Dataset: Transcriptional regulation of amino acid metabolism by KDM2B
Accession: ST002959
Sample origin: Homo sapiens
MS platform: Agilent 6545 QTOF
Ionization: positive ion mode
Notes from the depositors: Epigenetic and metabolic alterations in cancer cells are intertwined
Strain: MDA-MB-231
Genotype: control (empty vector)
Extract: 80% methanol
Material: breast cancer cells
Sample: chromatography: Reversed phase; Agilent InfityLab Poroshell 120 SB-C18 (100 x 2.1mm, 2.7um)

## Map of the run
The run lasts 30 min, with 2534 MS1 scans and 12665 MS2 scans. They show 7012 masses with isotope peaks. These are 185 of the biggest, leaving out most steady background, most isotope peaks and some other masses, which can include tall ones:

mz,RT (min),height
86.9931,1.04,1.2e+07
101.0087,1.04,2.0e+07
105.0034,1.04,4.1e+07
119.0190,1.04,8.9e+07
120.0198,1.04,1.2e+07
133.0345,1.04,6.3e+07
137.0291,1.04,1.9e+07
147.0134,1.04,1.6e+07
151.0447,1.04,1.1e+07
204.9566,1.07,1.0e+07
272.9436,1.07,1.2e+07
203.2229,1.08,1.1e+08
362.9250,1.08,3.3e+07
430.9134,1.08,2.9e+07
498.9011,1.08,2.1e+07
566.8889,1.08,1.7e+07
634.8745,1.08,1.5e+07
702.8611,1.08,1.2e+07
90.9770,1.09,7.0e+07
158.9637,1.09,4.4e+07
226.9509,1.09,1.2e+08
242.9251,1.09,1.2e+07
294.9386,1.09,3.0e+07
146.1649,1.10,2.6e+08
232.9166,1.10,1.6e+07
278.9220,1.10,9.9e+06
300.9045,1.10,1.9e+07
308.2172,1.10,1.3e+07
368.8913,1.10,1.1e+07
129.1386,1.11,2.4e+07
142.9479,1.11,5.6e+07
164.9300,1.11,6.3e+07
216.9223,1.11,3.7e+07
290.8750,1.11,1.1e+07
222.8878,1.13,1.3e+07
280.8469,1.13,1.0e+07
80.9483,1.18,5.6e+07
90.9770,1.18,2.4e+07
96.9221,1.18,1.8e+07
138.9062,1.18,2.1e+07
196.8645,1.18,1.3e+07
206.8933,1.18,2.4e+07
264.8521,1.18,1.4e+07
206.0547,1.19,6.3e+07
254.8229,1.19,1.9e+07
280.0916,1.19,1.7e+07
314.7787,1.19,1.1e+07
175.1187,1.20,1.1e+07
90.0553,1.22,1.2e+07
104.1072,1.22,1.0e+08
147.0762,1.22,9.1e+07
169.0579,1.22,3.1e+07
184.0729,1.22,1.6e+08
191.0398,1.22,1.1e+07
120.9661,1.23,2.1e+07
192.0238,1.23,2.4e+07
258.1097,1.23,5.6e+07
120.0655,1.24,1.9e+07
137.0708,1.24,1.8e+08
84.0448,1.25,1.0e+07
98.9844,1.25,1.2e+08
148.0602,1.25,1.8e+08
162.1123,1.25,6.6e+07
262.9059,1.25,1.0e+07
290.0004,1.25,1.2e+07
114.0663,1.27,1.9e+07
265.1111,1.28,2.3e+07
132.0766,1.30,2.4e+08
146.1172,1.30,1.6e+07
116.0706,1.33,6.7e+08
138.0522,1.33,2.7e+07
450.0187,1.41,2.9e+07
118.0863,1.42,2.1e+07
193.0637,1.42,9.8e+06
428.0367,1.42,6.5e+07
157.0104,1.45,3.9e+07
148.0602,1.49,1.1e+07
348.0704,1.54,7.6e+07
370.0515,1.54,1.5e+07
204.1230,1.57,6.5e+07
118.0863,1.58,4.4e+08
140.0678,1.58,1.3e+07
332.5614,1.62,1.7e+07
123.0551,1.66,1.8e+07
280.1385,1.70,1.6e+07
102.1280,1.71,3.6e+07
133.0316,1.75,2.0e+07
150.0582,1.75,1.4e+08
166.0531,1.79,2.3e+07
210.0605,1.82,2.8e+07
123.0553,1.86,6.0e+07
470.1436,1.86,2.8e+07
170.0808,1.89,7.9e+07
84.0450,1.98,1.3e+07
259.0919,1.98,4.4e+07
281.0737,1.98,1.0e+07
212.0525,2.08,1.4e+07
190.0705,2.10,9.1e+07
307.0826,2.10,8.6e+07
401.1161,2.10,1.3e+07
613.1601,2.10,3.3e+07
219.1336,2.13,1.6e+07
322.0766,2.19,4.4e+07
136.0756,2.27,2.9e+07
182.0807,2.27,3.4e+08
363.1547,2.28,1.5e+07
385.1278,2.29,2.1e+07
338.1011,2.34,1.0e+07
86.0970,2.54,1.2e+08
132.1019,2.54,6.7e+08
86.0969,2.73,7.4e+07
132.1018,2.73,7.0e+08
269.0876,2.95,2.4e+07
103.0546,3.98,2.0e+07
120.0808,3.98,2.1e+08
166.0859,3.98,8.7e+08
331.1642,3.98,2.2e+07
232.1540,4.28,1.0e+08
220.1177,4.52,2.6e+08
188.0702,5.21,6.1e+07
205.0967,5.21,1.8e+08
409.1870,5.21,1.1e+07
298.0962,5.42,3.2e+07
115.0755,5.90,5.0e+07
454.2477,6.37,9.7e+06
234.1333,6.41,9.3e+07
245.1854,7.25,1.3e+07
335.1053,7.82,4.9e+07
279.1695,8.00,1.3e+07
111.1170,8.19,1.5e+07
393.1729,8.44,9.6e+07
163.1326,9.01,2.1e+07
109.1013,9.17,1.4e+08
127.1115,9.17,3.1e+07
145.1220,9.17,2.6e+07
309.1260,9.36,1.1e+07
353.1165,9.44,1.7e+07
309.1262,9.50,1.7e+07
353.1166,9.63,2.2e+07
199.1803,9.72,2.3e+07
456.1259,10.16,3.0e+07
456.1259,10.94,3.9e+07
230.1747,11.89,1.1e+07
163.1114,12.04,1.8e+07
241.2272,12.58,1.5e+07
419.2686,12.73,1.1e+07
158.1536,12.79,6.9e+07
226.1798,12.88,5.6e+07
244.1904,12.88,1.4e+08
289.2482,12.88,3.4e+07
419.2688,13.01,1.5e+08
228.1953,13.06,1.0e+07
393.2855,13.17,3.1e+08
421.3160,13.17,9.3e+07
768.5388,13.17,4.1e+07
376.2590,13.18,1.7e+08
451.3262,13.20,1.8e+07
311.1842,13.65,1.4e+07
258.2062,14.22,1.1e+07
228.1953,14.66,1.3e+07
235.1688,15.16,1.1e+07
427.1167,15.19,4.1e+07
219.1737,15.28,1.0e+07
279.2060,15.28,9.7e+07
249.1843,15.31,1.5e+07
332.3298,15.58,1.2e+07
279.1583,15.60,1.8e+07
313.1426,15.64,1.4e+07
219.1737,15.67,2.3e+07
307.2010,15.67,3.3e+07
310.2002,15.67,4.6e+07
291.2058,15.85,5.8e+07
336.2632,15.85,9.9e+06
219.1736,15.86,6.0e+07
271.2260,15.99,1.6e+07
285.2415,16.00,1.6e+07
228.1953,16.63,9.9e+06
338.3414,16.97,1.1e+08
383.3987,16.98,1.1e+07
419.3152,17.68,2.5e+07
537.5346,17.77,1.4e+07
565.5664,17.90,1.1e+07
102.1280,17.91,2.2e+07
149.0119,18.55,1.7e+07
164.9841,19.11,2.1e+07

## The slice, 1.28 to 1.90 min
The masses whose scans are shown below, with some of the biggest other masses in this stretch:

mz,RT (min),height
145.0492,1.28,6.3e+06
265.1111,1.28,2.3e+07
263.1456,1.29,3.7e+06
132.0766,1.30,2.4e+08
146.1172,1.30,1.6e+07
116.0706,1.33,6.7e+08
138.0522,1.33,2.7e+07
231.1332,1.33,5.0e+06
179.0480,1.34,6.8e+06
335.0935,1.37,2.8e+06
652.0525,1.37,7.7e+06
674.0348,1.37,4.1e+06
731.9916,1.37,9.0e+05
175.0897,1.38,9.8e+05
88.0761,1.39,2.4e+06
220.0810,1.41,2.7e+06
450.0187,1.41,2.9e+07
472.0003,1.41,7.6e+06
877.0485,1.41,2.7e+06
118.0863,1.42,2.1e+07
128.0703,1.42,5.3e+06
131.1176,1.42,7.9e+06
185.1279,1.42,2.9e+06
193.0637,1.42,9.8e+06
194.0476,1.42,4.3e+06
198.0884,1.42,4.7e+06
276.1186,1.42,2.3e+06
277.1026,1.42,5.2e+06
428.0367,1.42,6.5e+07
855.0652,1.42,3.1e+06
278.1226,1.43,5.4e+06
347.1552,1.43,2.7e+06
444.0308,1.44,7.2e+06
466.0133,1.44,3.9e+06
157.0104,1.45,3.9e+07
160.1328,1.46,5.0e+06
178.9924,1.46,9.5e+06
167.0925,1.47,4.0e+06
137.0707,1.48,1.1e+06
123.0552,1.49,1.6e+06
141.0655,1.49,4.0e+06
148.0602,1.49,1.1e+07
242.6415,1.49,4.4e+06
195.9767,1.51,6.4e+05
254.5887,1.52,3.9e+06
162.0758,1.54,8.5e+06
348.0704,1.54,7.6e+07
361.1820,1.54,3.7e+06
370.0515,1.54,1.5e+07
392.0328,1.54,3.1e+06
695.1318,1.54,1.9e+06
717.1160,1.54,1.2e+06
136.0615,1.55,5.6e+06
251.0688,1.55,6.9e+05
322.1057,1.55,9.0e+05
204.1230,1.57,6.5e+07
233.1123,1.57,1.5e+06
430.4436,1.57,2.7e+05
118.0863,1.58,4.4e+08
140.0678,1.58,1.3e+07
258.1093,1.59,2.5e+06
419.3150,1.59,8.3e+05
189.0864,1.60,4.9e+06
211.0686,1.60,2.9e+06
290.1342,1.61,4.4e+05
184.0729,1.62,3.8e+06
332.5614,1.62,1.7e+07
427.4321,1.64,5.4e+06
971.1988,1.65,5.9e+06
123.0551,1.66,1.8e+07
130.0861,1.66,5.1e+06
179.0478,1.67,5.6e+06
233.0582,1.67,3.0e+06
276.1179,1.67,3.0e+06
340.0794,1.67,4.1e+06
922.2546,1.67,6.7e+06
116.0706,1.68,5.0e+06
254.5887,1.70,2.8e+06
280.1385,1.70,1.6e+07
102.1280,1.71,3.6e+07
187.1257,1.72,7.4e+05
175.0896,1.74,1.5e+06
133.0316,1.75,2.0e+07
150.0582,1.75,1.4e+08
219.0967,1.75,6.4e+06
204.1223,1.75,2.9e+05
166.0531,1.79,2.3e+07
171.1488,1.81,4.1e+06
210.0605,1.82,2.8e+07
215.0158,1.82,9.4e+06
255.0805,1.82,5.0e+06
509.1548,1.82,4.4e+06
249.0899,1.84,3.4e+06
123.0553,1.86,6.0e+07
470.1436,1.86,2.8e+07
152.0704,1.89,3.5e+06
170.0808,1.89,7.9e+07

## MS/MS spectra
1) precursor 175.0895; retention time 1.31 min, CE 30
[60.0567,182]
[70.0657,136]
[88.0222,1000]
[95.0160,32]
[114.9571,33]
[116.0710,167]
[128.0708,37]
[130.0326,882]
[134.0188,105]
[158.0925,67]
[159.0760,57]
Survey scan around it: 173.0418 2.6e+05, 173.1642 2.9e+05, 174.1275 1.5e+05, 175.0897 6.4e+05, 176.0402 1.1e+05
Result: Tentative composition C7H15N2OS+.
Fragment ions: 70.0657 C4H8N+ | 88.0222 C3H6NS+ (C4H9NO lost) | 130.0326 C5H8NOS+ (C2H7N lost)

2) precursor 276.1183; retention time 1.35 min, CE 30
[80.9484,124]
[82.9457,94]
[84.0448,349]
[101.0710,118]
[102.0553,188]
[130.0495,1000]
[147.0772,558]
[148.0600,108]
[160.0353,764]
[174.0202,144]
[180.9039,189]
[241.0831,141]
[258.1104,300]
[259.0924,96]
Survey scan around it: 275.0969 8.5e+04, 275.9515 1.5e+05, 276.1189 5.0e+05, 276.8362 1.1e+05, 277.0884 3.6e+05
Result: Composition C10H18N3O6+; not identified further. Likely class: Carboxylic acids and derivatives.
Fragment ions: 84.0448 C4H6NO+ | 101.0710 C4H9N2O+ | 102.0553 C4H8NO2+ | 130.0495 C5H8NO3+ | 147.0772 C5H11N2O3+ | 148.0600 C5H10NO4+ | 160.0353 C4H6N3O4+ | 241.0831 C10H13N2O5+ (H2O + NH3 lost) | 258.1104 C10H16N3O5+ (H2O lost)

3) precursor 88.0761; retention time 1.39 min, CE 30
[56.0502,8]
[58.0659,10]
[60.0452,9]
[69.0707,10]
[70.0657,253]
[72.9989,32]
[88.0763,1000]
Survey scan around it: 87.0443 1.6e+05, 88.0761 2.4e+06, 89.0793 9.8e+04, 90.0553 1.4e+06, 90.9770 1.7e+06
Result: Composition C4H10NO+; not identified further.
Candidates, with the chance of each: Diethanolamine, OCCNCCO as [M+H-H2O]+ 0.28 | 1,2-dimethylaziridin-2-ol, CN1CC1(C)O as [M+H]+ 0.05 | 2-(1-Aziridinyl)ethanol, OCCN1CC1 as [M+H]+ 0.04 | other 0.63
Fragment ions: 70.0657 C4H8N+ (H2O lost) | 88.0763 C4H10NO+ (precursor)

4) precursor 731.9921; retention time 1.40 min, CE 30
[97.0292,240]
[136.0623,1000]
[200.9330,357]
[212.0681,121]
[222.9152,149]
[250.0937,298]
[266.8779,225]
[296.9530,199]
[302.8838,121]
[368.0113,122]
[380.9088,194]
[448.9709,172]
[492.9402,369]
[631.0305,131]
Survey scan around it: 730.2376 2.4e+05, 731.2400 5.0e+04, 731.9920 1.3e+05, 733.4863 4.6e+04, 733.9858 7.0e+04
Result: Fragments with one fitting formula: 136.0623 C5H6N5+, 97.0292 C5H5O2+.

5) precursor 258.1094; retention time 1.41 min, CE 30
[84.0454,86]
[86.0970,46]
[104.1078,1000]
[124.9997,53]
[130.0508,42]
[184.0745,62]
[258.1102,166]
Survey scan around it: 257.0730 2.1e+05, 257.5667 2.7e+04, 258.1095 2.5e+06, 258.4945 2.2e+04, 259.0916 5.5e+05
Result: [M+H]+ of Glycero-3-phosphocholine (C8H20NO6P); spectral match. C[N+](C)(C)CCOP(=O)([O-])OCC(O)CO.
Fragment ions: 86.0970 C5H12N+ | 104.1078 C5H14NO+ | 124.9997 C2H6O4P+ | 184.0745 C5H15NO4P+ (C3H6O2 lost) | 258.1102 C8H21NO6P+ (precursor)

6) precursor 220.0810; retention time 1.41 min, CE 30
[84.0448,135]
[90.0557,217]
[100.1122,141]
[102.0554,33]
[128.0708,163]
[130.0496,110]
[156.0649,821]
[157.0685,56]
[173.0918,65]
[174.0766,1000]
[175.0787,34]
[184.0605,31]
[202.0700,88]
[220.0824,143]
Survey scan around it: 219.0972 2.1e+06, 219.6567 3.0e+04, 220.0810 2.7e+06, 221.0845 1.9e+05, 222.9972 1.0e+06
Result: C8H13NO6, [M+H]+, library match (level 2). SMILES CC(NC(CCC(=O)O)C(=O)O)C(=O)O.
Fragment ions: 84.0448 C4H6NO+ | 90.0557 C3H8NO2+ | 102.0554 C4H8NO2+ | 128.0708 C6H10NO2+ (C2H4O4 lost) | 174.0766 C7H12NO4+ (CH2O2 lost) | 184.0605 C8H10NO4+ (2 H2O lost) | 220.0824 C8H14NO6+ (precursor)

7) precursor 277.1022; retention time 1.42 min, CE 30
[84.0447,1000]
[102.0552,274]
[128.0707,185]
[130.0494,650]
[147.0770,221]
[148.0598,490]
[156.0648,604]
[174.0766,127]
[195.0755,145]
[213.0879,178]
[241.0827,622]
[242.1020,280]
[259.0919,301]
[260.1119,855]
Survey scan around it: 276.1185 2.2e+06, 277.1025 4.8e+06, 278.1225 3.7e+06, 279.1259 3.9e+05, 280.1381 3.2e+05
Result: Likely formula C10H16N2O7 ([M+H]+, ion C10H17N2O7+).
Candidates for C10H16N2O7 [M+H]+, with the chance of each: Glu-glu, NC(CCC(=O)O)C(=O)NC(CCC(=O)O)C(=O)O 0.11 | .gamma.-Glutamyl-L-glutamic Acid, NC(CCC(=O)NC(CCC(=O)O)C(=O)O)C(=O)O 0.03 | other 0.86
Fragment ions: 84.0447 C4H6NO+ | 102.0552 C4H8NO2+ | 128.0707 C6H10NO2+ | 130.0494 C5H8NO3+ | 147.0770 C5H11N2O3+ | 174.0766 C7H12NO4+ | 213.0879 C9H13N2O4+ (CH2O2 + H2O lost) | 241.0827 C10H13N2O5+ (2 H2O lost)

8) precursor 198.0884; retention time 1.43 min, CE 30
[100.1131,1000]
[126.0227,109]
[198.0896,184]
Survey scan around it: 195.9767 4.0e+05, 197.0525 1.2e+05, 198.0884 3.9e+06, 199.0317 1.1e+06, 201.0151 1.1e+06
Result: Composition C8H17KNO2+; not identified further. This ion alone may not settle the call.
Fragment ions: 100.1131 C6H14N+ (C2H3KO2 lost) | 198.0896 C8H17KNO2+ (precursor)

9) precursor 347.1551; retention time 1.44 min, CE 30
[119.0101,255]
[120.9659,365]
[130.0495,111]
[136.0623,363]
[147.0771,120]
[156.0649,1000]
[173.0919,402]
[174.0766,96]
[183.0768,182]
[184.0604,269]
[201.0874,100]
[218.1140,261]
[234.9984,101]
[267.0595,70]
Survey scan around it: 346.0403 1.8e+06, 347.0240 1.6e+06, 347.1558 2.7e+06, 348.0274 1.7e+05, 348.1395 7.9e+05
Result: Likely formula C13H22N4O7 ([M+H]+, ion C13H23N4O7+). Likely class: Carboxylic acids and derivatives.
Candidates for C13H22N4O7 [M+H]+, with the chance of each: CC(NC(CCC(N)=O)C(=O)O)C(=O)NC(CCC(N)=O)C(=O)O (in silico) 0.18 | other 0.82
Fragment ions: 119.0101 C2H3N2O4+ | 130.0495 C5H8NO3+ | 147.0771 C5H11N2O3+ | 156.0649 C5H8N4O2+• | 173.0919 C7H13N2O3+ | 174.0766 C7H12NO4+ | 183.0768 C8H11N2O3+ | 184.0604 C8H10NO4+ | 201.0874 C8H13N2O4+ | 218.1140 C8H16N3O4+

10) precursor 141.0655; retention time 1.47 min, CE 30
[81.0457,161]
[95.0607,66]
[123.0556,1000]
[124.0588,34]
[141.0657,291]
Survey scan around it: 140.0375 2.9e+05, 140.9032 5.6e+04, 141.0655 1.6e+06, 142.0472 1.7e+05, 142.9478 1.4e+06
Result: Tentatively imidazole propionate, O=C(O)CCc1c[nH]cn1 (C6H8N2O2, [M+H]+).
Candidates for C6H8N2O2 [M+H]+, with the chance of each: imidazole propionate, O=C(O)CCc1c[nH]cn1 0.53 | 2-(1,2-dihydropyrazin-2-yl)acetic acid, O=C(O)CC1C=NC=CN1 0.05 | other 0.42
Fragment ions: 81.0457 C4H5N2+ (C2H4O2 lost) | 95.0607 C5H7N2+ (CH2O2 lost) | 123.0556 C6H7N2O+ (H2O lost) | 141.0657 C6H9N2O2+ (precursor)

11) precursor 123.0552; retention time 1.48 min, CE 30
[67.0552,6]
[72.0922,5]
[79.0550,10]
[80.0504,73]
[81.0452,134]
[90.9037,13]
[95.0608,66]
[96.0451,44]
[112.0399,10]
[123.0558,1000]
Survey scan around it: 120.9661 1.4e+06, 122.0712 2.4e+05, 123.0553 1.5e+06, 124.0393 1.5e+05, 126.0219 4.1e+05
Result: Appears at about the same time as scan 10, and together they fit one molecule, C6H8N2O2, as [M+H]+ there and [M+H-H2O]+ here. The ion is then C6H7N2O+.
Candidates, with the chance of each: 2-Acetylpyrazine, CC(=O)c1cnccn1 as [M+H]+ 0.39 | imidazole propionate, O=C(O)CCc1c[nH]cn1 as [M+H-H2O]+ 0.07 | other 0.54
Fragment ions: 67.0552 C5H7+ (CN2O lost) | 80.0504 C5H6N+ (HNCO lost) | 81.0452 C4H5N2+ (C2H2O lost) | 95.0608 C5H7N2+ (CO lost) | 96.0451 C5H6NO+ (HCN lost) | 123.0558 C6H7N2O+ (precursor)

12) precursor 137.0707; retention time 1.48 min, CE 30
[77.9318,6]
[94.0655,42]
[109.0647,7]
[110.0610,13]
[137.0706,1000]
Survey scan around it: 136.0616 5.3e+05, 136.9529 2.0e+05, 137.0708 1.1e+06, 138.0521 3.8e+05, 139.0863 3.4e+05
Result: Composition C7H9N2O+; not identified further.
Fragment ions: 94.0655 C6H8N+ (HNCO lost) | 110.0610 C6H8NO+ (HCN lost) | 137.0706 C7H9N2O+ (precursor)

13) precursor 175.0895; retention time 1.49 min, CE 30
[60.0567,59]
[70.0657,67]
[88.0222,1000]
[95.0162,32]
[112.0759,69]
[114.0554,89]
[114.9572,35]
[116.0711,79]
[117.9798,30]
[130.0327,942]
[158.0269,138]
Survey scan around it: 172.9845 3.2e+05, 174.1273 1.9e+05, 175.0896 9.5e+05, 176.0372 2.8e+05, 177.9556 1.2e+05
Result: Likely formula C7H14N2OS ([M+H]+, ion C7H15N2OS+).
Candidates for C7H14N2OS [M+H]+, with the chance of each: N,N-dimethylmorpholine-4-carbothioamide, CN(C)C(=S)N1CCOCC1 0.36 | other 0.64
Fragment ions: 70.0657 C4H8N+ | 88.0222 C3H6NS+ (C4H9NO lost) | 112.0759 C6H10NO+ (CH5NS lost) | 130.0327 C5H8NOS+ (C2H7N lost)

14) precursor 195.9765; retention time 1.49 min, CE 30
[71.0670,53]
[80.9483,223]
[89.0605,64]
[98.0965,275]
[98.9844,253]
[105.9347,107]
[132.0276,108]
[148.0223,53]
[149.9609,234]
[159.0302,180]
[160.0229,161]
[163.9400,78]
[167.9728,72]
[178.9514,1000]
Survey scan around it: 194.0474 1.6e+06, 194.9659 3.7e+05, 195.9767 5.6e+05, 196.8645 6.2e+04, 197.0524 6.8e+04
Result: Losses from the precursor: NH3 to 178.9514.

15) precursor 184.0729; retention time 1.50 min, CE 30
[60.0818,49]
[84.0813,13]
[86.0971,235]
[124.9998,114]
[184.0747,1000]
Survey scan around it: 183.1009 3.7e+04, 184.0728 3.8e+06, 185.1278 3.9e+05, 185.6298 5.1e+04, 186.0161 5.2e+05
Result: Best structure, with high confidence: Phosphocholine, C[N+](C)(C)CCOP(=O)([O-])O (C5H15NO4P, [M]+).
Candidates for C5H14NO4P [M]+, with the chance of each: Phosphocholine, C[N+](C)(C)CCOP(=O)([O-])O 0.95 | other 0.05
Fragment ions: 60.0818 C3H10N+ protonated trimethylamine | 84.0813 C5H10N+ | 86.0971 C5H12N+ (H3PO4 lost) | 124.9998 C2H6O4P+ (C3H9N lost) | 184.0747 C5H15NO4P+ (precursor)

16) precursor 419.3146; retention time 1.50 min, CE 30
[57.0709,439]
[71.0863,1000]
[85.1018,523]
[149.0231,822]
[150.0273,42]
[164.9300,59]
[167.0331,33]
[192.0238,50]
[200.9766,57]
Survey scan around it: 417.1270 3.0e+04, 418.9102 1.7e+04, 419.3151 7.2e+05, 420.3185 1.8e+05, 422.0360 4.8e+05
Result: Likely formula C26H42O4 ([M+H]+, ion C26H43O4+). The call may need more than this one scan.
Fragment ions: 57.0709 C4H9+ | 71.0863 C5H11+ | 85.1018 C6H13+ | 149.0231 C8H5O3+

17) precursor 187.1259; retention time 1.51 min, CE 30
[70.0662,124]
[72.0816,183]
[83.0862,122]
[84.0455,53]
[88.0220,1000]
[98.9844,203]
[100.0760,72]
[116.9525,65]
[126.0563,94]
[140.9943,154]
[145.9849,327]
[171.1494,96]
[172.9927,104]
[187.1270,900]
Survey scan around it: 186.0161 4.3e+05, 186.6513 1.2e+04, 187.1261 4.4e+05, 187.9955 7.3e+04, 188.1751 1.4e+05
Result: Fragments with one fitting formula: 83.0862 C6H11+.

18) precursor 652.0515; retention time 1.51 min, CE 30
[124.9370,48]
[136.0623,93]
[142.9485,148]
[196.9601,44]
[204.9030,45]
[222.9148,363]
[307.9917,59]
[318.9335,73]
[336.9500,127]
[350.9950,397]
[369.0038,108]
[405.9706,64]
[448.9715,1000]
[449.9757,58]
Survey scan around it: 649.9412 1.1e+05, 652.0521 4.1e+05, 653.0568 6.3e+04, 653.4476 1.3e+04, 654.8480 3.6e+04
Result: Reads as inorganic or metal-containing ion.

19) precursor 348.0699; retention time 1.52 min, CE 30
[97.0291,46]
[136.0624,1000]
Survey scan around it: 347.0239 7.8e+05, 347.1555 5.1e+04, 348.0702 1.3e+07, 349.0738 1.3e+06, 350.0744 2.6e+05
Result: Likely adenosine 5'-monophosphate, Nc1ncnc2c1ncn2C1OC(COP(=O)(O)O)C(O)C1O (C10H14N5O7P, [M+H]+). Likely class: Purine nucleotides.
Candidates for C10H14N5O7P [M+H]+, with the chance of each: adenosine 5'-monophosphate, Nc1ncnc2c1ncn2C1OC(COP(=O)(O)O)C(O)C1O 0.79 | 2'-Adenylic acid, Nc1ncnc2c1ncn2C1OC(CO)C(O)C1OP(=O)(O)O 0.05 | 3'-AMP, Nc1ncnc2c1ncn2C1OC(CO)C(OP(=O)(O)O)C1O 0.04 | 7-(5-O-phosphono-ribofuranosyl)-7H-purin-2-amine, N=c1nc2ncn(C3OC(COP(=O)(O)O)C(O)C3O)c2c[nH]1 0.03 | other 0.09
Fragment ions: 97.0291 C5H5O2+ | 136.0624 C5H6N5+ protonated adenine

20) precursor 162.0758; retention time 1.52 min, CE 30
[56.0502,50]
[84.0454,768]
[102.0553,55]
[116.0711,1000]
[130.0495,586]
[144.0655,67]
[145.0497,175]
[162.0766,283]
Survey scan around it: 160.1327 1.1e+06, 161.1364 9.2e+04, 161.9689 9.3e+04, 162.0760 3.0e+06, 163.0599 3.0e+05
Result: C6H11NO4, seen as [M+H]+. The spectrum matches Glutamic acid gamma methyl ester, COC(=O)CCC(N)C(=O)O (MSI level 2).
Fragment ions: 56.0502 C3H6N+ | 84.0454 C4H6NO+ (C2H6O3 lost) | 102.0553 C4H8NO2+ (*CCC(N)C(=O)O) | 116.0711 C5H10NO2+ (CH2O2 lost) | 130.0495 C5H8NO3+ (CH4O lost) | 144.0655 C6H10NO3+ (H2O lost) | 145.0497 C6H9O4+ (NH3 lost) | 162.0766 C6H12NO4+ (precursor)

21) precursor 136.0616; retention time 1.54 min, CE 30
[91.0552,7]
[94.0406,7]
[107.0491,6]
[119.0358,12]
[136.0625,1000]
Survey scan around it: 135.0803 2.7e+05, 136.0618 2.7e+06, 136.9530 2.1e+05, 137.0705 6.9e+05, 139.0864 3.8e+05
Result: Composition C5H6N5+; not identified further. Possibly formed in the source.
Fragment ions: 94.0406 C4H4N3+ (CH2N2 lost) | 119.0358 C5H3N4+ (NH3 lost) | 136.0625 C5H6N5+ (precursor)

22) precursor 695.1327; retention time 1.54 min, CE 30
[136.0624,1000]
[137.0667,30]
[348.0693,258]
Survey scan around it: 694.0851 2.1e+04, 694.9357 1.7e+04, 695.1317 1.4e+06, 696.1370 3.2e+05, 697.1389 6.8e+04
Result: Comes out with scan 19, and the two masses fit one molecule, C10H14N5O7P, as [M+H]+ there and [2M+H]+ here. So this ion is probably C20H29N10O14P2+.
Fragment ions: 136.0624 C5H6N5+

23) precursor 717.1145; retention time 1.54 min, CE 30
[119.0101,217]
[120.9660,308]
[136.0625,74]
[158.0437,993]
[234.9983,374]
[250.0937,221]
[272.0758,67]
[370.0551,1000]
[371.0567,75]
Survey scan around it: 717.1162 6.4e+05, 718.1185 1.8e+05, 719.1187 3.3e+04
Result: Comes out with scan 19, and together they fit one molecule, C10H14N5O7P, as [M+H]+ there and [2M+Na]+ here. So this ion is probably C20H28N10NaO14P2+.
Fragment ions: 136.0625 C5H6N5+

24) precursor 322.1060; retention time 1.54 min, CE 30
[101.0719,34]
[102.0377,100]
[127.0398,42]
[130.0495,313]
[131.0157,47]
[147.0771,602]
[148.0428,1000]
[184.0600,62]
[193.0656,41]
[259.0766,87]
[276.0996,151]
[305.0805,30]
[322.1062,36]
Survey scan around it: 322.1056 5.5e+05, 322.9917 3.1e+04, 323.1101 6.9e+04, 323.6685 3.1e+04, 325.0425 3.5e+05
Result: Likely formula C11H19N3O6S ([M+H]+, ion C11H20N3O6S+). Likely class: Carboxylic acids and derivatives.
Candidates for C11H19N3O6S [M+H]+, with the chance of each: CC(NC(CS)C(=O)O)C(=O)NC(CCC(N)=O)C(=O)O (in silico) 0.13 | other 0.87
Fragment ions: 102.0377 C4H8NS+ | 127.0398 C6H7O3+ | 130.0495 C5H8NO3+ | 131.0157 C5H7O2S+ | 147.0771 C5H11N2O3+ | 148.0428 C5H10NO2S+ | 193.0656 C6H13N2O3S+ | 259.0766 C10H15N2O4S+ (CH5NO2 lost) | 322.1062 C11H20N3O6S+ (precursor)

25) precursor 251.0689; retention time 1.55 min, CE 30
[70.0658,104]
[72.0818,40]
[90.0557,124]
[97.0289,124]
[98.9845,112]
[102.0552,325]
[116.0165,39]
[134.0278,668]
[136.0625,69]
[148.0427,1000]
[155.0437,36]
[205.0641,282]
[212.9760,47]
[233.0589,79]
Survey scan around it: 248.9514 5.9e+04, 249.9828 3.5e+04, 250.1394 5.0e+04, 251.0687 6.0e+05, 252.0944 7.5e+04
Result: Likely formula C8H14N2O5S ([M+H]+, ion C8H15N2O5S+). Likely class: Carboxylic acids and derivatives.
Fragment ions: 70.0658 C4H8N+ | 90.0557 C3H8NO2+ | 97.0289 C5H5O2+ | 102.0552 C4H8NO2+ | 134.0278 C4H8NO2S+ | 148.0427 C5H10NO2S+ | 205.0641 C7H13N2O3S+ (CH2O2 lost)

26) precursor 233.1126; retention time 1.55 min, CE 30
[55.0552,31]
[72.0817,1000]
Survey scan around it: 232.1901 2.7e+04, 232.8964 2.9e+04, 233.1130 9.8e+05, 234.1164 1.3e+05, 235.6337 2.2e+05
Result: [M+H]+ of C9H16N2O5; probably H-val-asp-oh, CC(C)C(N)C(=O)NC(CC(=O)O)C(=O)O or a near isomer. Likely class: Carboxylic acids and derivatives.
Fragment ions: 72.0817 C4H10N+

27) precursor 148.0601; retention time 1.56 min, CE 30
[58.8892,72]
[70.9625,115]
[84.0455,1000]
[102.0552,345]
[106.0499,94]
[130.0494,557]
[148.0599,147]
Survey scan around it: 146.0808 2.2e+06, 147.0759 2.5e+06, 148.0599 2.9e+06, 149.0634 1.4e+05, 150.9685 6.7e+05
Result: Likely glutamic acid, NC(CCC(=O)O)C(=O)O (C5H9NO4, [M+H]+).
Candidates for C5H9NO4 [M+H]+, with the chance of each: glutamic acid, NC(CCC(=O)O)C(=O)O 0.79 | other 0.21
Fragment ions: 84.0455 C4H6NO+ (CH2O2 + H2O lost) | 102.0552 C4H8NO2+ (CH2O2 lost) | 106.0499 C3H8NO3+ (C2H2O lost) | 130.0494 C5H8NO3+ (H2O lost) | 148.0599 C5H10NO4+ (precursor)

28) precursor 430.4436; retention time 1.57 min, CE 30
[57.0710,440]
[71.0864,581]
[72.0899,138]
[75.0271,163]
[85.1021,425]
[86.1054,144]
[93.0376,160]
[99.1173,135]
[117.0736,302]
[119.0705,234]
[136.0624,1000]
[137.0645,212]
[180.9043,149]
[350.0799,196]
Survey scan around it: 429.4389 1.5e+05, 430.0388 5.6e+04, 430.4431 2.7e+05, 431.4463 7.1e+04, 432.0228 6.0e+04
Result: Fragments with one fitting formula: 136.0624 C5H6N5+, 119.0705 C5H11O3+, 99.1173 C7H15+.

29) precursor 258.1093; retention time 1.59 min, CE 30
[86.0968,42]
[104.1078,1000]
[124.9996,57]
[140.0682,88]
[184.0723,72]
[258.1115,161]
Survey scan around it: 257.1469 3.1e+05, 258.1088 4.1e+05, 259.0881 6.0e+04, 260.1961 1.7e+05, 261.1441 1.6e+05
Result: Composition C8H21NO6P+; not identified further.
Fragment ions: 86.0968 C5H12N+ | 104.1078 C5H14NO+ | 124.9996 C2H6O4P+ | 258.1115 C8H21NO6P+ (precursor)

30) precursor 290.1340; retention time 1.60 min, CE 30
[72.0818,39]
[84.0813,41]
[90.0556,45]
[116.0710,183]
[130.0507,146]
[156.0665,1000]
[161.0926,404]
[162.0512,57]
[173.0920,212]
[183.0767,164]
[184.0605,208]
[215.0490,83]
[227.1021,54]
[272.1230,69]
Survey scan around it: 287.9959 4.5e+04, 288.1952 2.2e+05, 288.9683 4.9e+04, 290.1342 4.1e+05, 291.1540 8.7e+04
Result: Likely formula C11H19N3O6 ([M+H]+, ion C11H20N3O6+).
Fragment ions: 84.0813 C5H10N+ | 90.0556 C3H8NO2+ | 116.0710 C5H10NO2+ | 130.0507 C5H8NO3+ | 156.0665 C7H10NO3+ | 161.0926 C6H13N2O3+ | 162.0512 C4H8N3O4+ | 173.0920 C7H13N2O3+ | 183.0767 C8H11N2O3+ | 184.0605 C8H10NO4+

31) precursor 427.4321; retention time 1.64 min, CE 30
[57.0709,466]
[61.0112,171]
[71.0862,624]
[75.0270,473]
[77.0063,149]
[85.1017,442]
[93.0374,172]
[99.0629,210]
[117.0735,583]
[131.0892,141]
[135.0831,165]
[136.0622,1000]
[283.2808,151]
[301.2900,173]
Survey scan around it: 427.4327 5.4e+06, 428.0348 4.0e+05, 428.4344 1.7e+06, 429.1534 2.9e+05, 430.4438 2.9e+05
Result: Fragments with one fitting formula: 136.0622 C5H6N5+, 85.1017 C6H13+, 71.0862 C5H11+.

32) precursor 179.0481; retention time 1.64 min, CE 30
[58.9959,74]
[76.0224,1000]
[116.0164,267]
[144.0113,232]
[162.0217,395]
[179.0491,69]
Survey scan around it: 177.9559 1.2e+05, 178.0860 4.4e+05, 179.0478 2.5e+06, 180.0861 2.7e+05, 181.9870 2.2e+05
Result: Composition C5H11N2O3S+; not identified further. Likely class: Carboxylic acids and derivatives.
Fragment ions: 58.9959 C2H3S+ | 76.0224 C2H6NS+ | 116.0164 C4H6NOS+ (CH5NO2 lost) | 144.0113 C5H6NO2S+ (H2O + NH3 lost) | 162.0217 C5H8NO3S+ (NH3 lost) | 179.0491 C5H11N2O3S+ (precursor)

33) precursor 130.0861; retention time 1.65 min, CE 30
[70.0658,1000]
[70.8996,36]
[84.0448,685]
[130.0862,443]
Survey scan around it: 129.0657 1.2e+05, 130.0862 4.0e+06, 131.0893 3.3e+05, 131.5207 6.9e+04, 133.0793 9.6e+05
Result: Composition C6H12NO2+; not identified further. Possibly formed in the source.
Fragment ions: 70.0658 C4H8N+ (C2H4O2 lost) | 84.0448 C4H6NO+ (C2H6O lost) | 130.0862 C6H12NO2+ (precursor)

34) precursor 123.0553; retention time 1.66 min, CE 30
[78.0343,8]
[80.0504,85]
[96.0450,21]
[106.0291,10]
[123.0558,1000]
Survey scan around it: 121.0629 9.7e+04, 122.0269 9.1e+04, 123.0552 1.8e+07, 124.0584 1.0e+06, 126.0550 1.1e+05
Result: Likely Nicotinamide, NC(=O)c1cccnc1 (C6H6N2O, [M+H]+). Likely class: Pyridines and derivatives.
Candidates for C6H6N2O [M+H]+, with the chance of each: Nicotinamide, NC(=O)c1cccnc1 0.90 | other 0.10
Fragment ions: 78.0343 C5H4N+ (CH3NO lost) | 80.0504 C5H6N+ (HNCO lost) | 96.0450 C5H6NO+ (HCN lost) | 106.0291 C6H4NO+ (NH3 lost) | 123.0558 C6H7N2O+ (precursor)

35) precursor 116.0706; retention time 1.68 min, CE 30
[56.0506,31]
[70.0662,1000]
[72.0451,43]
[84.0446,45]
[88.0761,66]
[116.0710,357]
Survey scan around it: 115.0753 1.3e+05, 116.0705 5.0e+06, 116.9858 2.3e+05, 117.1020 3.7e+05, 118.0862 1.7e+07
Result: Tentatively Proline, O=C(O)C1CCCN1 (C5H9NO2, [M+H]+). The call may need more than this one scan.
Candidates for C5H9NO2 [M+H]+, with the chance of each: Proline, O=C(O)C1CCCN1 0.53 | other 0.47
Fragment ions: 70.0662 C4H8N+ (CH2O2 lost) | 72.0451 C3H6NO+ (C2H4O lost) | 84.0446 C4H6NO+ (CH4O lost) | 88.0761 C4H10NO+ (CO lost) | 116.0710 C5H10NO2+ (precursor)

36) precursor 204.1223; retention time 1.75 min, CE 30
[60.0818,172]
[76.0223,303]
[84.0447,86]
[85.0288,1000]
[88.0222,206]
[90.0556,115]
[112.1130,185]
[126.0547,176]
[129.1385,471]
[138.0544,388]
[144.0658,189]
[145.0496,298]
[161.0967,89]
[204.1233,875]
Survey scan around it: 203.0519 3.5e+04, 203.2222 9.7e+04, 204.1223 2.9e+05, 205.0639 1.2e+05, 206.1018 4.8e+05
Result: Composition C9H18NO4+; not identified further.
Fragment ions: 60.0818 C3H10N+ | 84.0447 C4H6NO+ | 85.0288 C4H5O2+ | 90.0556 C3H8NO2+ | 112.1130 C7H14N+ (C2H4O4 lost) | 126.0547 C6H8NO2+ | 144.0658 C6H10NO3+ (C3H8O lost) | 145.0496 C6H9O4+ (C3H9N lost) | 204.1233 C9H18NO4+ (precursor)

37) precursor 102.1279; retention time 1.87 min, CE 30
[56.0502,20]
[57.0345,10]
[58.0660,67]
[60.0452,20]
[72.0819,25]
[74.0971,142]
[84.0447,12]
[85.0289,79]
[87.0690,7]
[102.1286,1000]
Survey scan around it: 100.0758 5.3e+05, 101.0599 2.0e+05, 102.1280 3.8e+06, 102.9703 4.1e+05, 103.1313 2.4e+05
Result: Likely formula C6H15N ([M+H]+, ion C6H16N+).
Candidates for C6H15N [M+H]+, with the chance of each: Triethylamine, CCN(CC)CC 0.52 | hexylamine, CCCCCCN 0.05 | other 0.43
Fragment ions: 58.0660 C3H8N+ (C3H8 lost) | 72.0819 C4H10N+ (C2H6 lost) | 74.0971 C4H12N+ (C2H4 lost) | 102.1286 C6H16N+ (precursor)

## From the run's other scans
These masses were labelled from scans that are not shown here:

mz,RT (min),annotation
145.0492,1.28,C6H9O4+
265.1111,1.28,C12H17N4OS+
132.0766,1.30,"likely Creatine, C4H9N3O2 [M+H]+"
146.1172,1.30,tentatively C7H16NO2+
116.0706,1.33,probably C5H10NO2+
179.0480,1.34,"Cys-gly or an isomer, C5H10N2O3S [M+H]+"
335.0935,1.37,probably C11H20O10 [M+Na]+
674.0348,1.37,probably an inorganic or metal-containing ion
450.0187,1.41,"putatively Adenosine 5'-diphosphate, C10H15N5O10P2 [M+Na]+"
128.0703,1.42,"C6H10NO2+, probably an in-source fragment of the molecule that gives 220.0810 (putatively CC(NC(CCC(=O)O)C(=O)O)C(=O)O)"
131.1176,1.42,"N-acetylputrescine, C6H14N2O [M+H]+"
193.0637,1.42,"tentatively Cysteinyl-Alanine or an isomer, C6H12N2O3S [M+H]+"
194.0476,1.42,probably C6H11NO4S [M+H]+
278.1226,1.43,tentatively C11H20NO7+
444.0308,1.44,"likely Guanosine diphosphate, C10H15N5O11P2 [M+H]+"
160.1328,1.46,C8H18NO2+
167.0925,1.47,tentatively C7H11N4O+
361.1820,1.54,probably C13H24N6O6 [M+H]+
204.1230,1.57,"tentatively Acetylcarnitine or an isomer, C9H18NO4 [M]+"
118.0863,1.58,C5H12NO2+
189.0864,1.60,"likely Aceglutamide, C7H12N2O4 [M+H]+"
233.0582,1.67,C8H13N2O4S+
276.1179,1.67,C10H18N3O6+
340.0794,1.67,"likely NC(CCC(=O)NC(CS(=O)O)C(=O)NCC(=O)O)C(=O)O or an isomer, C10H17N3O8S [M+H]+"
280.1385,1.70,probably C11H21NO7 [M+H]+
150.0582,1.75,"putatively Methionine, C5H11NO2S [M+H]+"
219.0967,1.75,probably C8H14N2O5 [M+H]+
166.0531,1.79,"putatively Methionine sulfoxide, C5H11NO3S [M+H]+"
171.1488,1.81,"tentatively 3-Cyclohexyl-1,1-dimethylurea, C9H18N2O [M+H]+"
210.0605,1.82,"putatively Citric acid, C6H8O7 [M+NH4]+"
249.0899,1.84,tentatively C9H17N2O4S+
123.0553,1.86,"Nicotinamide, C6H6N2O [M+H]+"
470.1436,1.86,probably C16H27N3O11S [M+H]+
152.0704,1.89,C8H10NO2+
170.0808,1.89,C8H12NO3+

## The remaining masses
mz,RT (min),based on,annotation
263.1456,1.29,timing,probably [2M+H]+ of the molecule that gives 132.0766 (likely Creatine)
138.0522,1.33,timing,probably [M+Na]+ of the molecule that gives 116.0706 (C5H9NO2)
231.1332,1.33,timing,probably [2M+H]+ of the molecule that gives 116.0706 (C5H9NO2)
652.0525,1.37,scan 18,probably an inorganic or metal-containing ion
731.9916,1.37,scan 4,unlabelled
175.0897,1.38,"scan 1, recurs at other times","tentatively C7H15N2OS+ (perhaps background, or a peak's tail)"
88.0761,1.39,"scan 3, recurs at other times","C4H10NO+ (perhaps background, or a peak's tail)"
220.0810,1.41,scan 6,"putatively CC(NC(CCC(=O)O)C(=O)O)C(=O)O, C8H13NO6 [M+H]+"
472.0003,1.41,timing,probably [M+2Na-H]+ of the molecule that gives 450.0187 (putatively Adenosine 5'-diphosphate)
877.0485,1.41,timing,probably [2M+Na]+ of the molecule that gives 450.0187 (putatively Adenosine 5'-diphosphate)
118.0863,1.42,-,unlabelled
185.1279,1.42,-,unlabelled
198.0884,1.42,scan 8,probably C8H17KNO2+
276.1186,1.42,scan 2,C10H18N3O6+
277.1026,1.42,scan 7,probably C10H16N2O7 [M+H]+
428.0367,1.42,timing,probably [M+H]+ of the molecule that gives 450.0187 (putatively Adenosine 5'-diphosphate)
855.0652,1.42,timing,probably [2M+H]+ of the molecule that gives 450.0187 (putatively Adenosine 5'-diphosphate)
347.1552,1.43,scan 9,probably C13H22N4O7 [M+H]+
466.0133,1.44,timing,probably [M+Na]+ of the molecule that gives 444.0308 (likely Guanosine diphosphate)
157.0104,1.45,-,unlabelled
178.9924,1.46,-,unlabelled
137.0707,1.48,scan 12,C7H9N2O+
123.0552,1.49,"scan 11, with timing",probably [M+H-H2O]+ of the molecule that gives 141.0655 (tentatively imidazole propionate)
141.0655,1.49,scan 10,"tentatively imidazole propionate, C6H8N2O2 [M+H]+"
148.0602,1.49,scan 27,"likely glutamic acid, C5H9NO4 [M+H]+"
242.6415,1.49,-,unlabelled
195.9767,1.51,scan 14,unlabelled
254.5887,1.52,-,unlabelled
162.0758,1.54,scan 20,"putatively Glutamic acid gamma methyl ester, C6H11NO4 [M+H]+"
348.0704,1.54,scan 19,"likely adenosine 5'-monophosphate, C10H14N5O7P [M+H]+"
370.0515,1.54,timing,probably [M+Na]+ of the molecule that gives 348.0704 (likely adenosine 5'-monophosphate)
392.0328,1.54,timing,probably [M+2Na-H]+ of the molecule that gives 348.0704 (likely adenosine 5'-monophosphate)
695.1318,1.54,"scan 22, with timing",probably [2M+H]+ of the molecule that gives 348.0704 (likely adenosine 5'-monophosphate)
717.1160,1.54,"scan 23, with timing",probably [2M+Na]+ of the molecule that gives 348.0704 (likely adenosine 5'-monophosphate)
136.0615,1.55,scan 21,C5H6N5+
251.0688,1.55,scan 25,probably C8H14N2O5S [M+H]+
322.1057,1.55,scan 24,probably C11H19N3O6S [M+H]+
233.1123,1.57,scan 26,"likely H-val-asp-oh or an isomer, C9H16N2O5 [M+H]+"
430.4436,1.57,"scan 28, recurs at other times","unlabelled (perhaps background, or a peak's tail)"
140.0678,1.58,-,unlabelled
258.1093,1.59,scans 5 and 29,"putatively Glycero-3-phosphocholine, C8H20NO6P [M+H]+"
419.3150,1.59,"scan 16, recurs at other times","probably C26H42O4 [M+H]+ (perhaps background, or a peak's tail)"
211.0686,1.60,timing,probably [M+Na]+ of the molecule that gives 189.0864 (likely Aceglutamide)
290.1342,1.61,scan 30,probably C11H19N3O6 [M+H]+
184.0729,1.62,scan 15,"Phosphocholine, C5H15NO4P [M]+"
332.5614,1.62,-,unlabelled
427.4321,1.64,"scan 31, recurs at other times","unlabelled (perhaps background, or a peak's tail)"
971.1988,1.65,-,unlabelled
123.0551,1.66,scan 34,"likely Nicotinamide, C6H6N2O [M+H]+"
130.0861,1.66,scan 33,C6H12NO2+
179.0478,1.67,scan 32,C5H11N2O3S+
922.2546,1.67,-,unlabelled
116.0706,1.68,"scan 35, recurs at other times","tentatively Proline, C5H9NO2 [M+H]+ (perhaps background, or a peak's tail)"
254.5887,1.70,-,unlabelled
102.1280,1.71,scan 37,probably C6H15N [M+H]+
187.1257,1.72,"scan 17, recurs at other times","unlabelled (perhaps background, or a peak's tail)"
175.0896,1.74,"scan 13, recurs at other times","probably C7H14N2OS [M+H]+ (perhaps background, or a peak's tail)"
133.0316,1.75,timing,probably [M+H-NH3]+ of the molecule that gives 150.0582 (putatively Methionine)
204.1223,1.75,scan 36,C9H18NO4+
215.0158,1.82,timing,probably [M+Na]+ of the molecule that gives 210.0605 (putatively Citric acid)
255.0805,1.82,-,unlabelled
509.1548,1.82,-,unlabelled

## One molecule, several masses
- At 1.30 min, 2 masses probably come from one molecule, likely Creatine (C4H9N3O2): 132.0766 [M+H]+ and 263.1456 [2M+H]+.
- At 1.33 min, 3 masses probably come from one molecule, C5H9NO2: 116.0706 [M+H]+, 138.0522 [M+Na]+ and 231.1332 [2M+H]+.
- At 1.41 min, 2 masses probably come from one molecule, putatively CC(NC(CCC(=O)O)C(=O)O)C(=O)O (C8H13NO6): 220.0810 [M+H]+ and 128.0703 fragment.
- At 1.41 min, 5 masses probably come from one molecule, putatively Adenosine 5'-diphosphate (C10H15N5O10P2): 450.0187 [M+Na]+, 428.0367 [M+H]+, 472.0003 [M+2Na-H]+, 855.0652 [2M+H]+ and 877.0485 [2M+Na]+.
- At 1.44 min, 2 masses probably come from one molecule, likely Guanosine diphosphate (C10H15N5O11P2): 444.0308 [M+H]+ and 466.0133 [M+Na]+.
- At 1.49 min, 2 masses probably come from one molecule, tentatively imidazole propionate (C6H8N2O2): 141.0655 [M+H]+ and 123.0552 [M+H-H2O]+.
- At 1.54 min, 5 masses probably come from one molecule, likely adenosine 5'-monophosphate (C10H14N5O7P): 348.0704 [M+H]+, 370.0515 [M+Na]+, 392.0328 [M+2Na-H]+, 695.1318 [2M+H]+ and 717.1160 [2M+Na]+.
- At 1.60 min, 2 masses probably come from one molecule, likely Aceglutamide (C7H12N2O4): 189.0864 [M+H]+ and 211.0686 [M+Na]+.
- At 1.75 min, 2 masses probably come from one molecule, putatively Methionine (C5H11NO2S): 150.0582 [M+H]+ and 133.0316 [M+H-NH3]+.
- At 1.82 min, 2 masses probably come from one molecule, putatively Citric acid (C6H8O7): 210.0605 [M+NH4]+ and 215.0158 [M+Na]+.